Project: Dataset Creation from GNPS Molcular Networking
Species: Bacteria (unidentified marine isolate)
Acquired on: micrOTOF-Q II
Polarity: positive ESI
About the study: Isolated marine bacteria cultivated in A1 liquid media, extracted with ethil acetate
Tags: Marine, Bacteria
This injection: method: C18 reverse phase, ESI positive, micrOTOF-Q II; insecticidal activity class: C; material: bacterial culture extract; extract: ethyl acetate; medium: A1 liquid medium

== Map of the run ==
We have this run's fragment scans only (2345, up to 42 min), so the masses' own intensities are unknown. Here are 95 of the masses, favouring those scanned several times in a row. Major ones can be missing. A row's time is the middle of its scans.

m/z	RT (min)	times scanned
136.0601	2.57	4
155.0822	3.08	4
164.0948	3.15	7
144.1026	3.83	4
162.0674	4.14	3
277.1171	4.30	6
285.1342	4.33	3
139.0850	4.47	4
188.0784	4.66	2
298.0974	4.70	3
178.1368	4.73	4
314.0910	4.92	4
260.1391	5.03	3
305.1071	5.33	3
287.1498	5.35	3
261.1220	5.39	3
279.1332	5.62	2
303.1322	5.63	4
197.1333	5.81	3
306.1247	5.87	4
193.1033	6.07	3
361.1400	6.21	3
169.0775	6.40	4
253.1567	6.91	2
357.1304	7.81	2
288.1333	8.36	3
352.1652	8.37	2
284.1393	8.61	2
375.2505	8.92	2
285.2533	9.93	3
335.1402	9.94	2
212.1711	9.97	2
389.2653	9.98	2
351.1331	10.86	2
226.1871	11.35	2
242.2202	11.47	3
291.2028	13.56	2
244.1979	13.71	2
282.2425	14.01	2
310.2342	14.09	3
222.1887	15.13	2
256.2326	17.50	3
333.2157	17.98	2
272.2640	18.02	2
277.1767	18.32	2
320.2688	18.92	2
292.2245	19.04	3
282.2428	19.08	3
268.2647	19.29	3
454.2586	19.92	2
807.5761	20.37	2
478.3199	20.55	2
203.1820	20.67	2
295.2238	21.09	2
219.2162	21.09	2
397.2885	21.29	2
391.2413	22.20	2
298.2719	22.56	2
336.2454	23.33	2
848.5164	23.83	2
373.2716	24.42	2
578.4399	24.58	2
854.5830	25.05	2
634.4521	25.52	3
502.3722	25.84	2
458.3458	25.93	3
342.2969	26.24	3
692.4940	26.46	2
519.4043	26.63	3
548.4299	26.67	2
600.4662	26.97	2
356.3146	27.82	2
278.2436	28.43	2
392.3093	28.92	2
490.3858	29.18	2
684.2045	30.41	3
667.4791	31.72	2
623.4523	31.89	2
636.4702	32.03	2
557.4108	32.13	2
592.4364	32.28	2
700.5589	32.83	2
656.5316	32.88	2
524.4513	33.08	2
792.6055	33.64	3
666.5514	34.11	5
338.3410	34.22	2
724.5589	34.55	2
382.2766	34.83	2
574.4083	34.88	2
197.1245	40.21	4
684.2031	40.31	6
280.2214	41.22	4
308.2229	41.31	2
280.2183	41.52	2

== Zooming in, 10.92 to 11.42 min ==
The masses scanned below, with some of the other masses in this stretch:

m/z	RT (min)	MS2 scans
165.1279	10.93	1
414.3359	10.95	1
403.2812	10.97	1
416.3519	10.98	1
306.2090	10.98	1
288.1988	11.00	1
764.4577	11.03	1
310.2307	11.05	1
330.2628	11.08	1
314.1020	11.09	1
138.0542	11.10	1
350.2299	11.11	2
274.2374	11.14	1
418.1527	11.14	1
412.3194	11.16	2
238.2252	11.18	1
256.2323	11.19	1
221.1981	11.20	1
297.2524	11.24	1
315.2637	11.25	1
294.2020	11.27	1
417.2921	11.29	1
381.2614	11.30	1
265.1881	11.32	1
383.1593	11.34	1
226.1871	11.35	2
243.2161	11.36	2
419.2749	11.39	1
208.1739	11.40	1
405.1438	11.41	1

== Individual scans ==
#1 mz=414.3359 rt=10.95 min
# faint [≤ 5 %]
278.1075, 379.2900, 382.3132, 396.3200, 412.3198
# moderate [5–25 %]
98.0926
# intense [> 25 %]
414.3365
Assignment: Likely formula C27H43NO2 ([M+H]+, ion C27H44NO2+).

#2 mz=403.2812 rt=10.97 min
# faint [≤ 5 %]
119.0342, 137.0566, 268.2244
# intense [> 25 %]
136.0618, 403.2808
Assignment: Tentative formulas, best first: C20H39N2O6+ 0.19.

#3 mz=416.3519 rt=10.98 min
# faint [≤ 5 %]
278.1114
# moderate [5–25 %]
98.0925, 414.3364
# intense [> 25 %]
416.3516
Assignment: Ion formula probably C27H46NO2+.

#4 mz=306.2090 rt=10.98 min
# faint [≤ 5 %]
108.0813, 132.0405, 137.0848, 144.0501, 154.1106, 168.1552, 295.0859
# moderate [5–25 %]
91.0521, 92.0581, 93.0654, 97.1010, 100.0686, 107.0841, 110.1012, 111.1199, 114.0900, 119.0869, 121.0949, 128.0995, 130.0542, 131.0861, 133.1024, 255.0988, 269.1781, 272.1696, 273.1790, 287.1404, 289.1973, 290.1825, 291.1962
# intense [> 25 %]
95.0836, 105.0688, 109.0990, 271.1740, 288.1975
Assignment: Ion formula probably C18H28NO3+.
Peak formulas, by exact mass: 91.0521 C7H7+; 95.0836 C7H11+; 97.1010 C7H13+; 105.0688 C8H9+; 107.0841 C8H11+; 108.0813 C7H10N+; 109.0990 C8H13+; 114.0900 C6H12NO+; 131.0861 C10H11+; 133.1024 C10H13+; 288.1975 C18H26NO2+

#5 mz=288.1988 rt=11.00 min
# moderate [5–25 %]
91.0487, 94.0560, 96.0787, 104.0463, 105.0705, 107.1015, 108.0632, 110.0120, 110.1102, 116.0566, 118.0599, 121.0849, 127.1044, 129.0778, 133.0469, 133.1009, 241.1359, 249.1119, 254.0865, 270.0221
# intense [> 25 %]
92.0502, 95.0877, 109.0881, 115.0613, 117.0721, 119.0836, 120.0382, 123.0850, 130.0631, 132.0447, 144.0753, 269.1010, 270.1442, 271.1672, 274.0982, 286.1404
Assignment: Not annotated.

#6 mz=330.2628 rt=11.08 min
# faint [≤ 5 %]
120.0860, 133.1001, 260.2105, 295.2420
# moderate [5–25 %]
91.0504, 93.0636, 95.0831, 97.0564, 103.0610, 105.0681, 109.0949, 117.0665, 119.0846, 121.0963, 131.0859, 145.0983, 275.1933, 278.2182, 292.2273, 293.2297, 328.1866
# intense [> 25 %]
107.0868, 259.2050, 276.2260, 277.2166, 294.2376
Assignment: Ion formula probably C18H36NO4+.
Peak formulas, by exact mass: 105.0681 C8H9+; 107.0868 C8H11+; 119.0846 C9H11+; 131.0859 C10H11+; 133.1001 C10H13+; 259.2050 C18H27O+; 277.2166 C18H29O2+

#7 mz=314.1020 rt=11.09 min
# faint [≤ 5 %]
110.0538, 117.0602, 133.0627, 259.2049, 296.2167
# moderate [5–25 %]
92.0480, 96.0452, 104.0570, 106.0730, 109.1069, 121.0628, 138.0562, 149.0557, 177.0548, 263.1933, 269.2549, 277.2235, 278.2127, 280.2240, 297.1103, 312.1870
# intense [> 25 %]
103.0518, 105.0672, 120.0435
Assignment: Ion formula probably C17H16NO5+.
Peak formulas, by exact mass: 92.0480 C6H6N+; 96.0452 C5H6NO+; 103.0518 C8H7+; 120.0435 C7H6NO+; 121.0628 C8H9O+; 133.0627 C9H9O+; 138.0562 C7H8NO2+; 177.0548 C10H9O3+

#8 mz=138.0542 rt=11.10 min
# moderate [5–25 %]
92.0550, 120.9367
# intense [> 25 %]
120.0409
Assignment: Ion formula probably C7H8NO2+.

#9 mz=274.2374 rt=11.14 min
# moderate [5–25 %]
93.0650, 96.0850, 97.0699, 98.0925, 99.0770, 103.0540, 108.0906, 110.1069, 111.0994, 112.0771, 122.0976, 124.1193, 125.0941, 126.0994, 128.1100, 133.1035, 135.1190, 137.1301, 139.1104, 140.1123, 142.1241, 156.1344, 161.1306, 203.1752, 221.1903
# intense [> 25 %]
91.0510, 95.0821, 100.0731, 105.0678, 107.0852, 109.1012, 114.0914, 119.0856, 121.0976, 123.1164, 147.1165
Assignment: Ion formula probably C15H32NO3+.
Peak formulas, by exact mass: 103.0540 C8H7+; 105.0678 C8H9+; 107.0852 C8H11+; 109.1012 C8H13+; 119.0856 C9H11+; 123.1164 C9H15+; 125.0941 C8H13O+; 137.1301 C10H17+; 139.1104 C9H15O+; 147.1165 C11H15+; 161.1306 C12H17+; 221.1903 C15H25O+

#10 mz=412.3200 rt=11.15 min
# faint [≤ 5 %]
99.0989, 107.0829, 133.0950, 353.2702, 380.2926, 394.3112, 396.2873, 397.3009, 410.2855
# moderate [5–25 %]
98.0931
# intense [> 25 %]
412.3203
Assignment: Composition C27H42NO2+; not identified further.

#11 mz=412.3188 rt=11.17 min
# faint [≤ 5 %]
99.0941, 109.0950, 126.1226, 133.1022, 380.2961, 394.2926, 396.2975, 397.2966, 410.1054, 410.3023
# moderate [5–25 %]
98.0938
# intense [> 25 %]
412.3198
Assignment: Composition C27H42NO2+; not identified further.

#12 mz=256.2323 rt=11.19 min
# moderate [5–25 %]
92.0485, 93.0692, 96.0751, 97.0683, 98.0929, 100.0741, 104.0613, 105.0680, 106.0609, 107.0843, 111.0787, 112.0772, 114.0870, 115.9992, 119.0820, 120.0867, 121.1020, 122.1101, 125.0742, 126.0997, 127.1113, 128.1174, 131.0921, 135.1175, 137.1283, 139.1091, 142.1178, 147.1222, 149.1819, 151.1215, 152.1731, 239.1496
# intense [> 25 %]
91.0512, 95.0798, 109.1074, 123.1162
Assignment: No confident match or formula.

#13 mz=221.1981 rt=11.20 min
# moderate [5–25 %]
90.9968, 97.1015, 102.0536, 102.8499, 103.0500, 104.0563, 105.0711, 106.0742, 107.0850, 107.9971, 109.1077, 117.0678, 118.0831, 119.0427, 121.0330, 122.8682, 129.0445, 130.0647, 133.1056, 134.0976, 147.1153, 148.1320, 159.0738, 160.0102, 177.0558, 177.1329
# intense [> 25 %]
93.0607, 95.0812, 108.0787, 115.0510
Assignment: Low-mass fragments fit 148.1320 C7H18NO2+, 97.1015 C7H13+.

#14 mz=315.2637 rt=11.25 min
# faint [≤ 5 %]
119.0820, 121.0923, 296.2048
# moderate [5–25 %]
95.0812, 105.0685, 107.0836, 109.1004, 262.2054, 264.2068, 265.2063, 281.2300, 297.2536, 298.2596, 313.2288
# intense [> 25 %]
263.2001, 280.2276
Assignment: Tentative formulas, best first: C17H35N2O3+ 0.81. Top candidate: [M+H]+ of C17H34N2O3. Under C17H35N2O3+: assigned ions: 297.2536 C17H33N2O2+, 280.2276 C17H30NO2+, 119.0820 C4H11N2O2+, 109.1004 C8H13+, 107.0836 C8H11+, 105.0685 C8H9+. Losses from the precursor: H2O to 297.2536, H2O + NH3 to 280.2276.

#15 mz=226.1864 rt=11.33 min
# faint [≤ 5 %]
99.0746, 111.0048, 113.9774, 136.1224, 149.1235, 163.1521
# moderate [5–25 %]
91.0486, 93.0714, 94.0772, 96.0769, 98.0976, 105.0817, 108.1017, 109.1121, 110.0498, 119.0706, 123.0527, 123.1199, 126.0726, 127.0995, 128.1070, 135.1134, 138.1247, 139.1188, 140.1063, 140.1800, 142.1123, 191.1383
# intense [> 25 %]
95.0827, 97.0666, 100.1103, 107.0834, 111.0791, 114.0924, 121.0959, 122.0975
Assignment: Low-mass fragments fit 100.1103 C6H14N+.

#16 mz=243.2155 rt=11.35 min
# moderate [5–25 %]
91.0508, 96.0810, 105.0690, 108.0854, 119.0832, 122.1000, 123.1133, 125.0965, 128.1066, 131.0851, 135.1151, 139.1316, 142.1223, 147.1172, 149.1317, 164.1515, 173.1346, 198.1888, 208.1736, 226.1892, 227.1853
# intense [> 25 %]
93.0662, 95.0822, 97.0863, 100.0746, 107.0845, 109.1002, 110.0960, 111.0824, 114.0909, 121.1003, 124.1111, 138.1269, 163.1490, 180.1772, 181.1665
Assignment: Losses from the precursor: NH3 to 226.1892. Low-mass fragments fit 96.0810 C6H10N+.

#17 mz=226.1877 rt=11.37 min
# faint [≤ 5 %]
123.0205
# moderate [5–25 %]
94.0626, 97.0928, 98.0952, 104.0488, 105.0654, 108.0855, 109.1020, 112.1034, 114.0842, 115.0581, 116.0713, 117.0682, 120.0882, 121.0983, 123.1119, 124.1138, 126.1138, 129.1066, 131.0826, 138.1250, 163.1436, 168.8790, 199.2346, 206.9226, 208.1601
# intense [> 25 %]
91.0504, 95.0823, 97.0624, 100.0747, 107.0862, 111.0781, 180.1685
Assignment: Low-mass fragments fit 98.0952 C6H12N+.

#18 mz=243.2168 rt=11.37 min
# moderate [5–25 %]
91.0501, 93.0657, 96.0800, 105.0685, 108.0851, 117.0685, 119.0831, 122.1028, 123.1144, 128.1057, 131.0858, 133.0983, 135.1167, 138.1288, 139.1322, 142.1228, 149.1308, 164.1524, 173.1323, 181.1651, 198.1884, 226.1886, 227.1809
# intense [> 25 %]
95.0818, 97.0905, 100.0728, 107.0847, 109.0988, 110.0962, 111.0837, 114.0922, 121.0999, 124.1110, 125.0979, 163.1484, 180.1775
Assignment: Losses from the precursor: NH3 to 226.1886. Low-mass fragments fit 138.1288 C9H16N+.

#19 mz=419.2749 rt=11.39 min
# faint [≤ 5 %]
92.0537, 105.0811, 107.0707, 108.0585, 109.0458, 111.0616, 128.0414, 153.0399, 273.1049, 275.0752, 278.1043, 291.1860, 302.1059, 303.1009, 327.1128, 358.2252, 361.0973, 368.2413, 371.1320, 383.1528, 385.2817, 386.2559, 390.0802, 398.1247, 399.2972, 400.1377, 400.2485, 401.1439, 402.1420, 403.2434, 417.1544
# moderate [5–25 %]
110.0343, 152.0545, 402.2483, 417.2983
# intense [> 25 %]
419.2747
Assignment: Losses from the precursor: NH3 to 402.2483, H2S to 385.2817.

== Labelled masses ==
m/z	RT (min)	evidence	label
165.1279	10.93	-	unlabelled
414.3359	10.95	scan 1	probably C27H43NO2 [M+H]+
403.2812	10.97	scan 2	unlabelled
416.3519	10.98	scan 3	tentatively C27H46NO2+
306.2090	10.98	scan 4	tentatively C18H28NO3+
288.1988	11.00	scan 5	unlabelled
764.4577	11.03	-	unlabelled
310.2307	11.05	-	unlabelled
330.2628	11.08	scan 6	tentatively C18H36NO4+
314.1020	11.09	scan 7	tentatively C17H16NO5+
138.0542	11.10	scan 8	tentatively C7H8NO2+
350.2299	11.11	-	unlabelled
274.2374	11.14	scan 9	tentatively C15H32NO3+
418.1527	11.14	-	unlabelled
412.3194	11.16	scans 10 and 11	probably C27H42NO2+
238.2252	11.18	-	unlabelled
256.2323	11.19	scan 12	unlabelled
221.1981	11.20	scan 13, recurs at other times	unlabelled (perhaps background, or a peak's tail)
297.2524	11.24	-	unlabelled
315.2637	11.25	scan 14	unlabelled
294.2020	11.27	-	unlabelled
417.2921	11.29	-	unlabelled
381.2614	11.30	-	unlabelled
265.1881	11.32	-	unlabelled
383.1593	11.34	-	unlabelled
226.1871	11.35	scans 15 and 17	unlabelled
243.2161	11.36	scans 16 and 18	unlabelled
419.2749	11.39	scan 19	unlabelled
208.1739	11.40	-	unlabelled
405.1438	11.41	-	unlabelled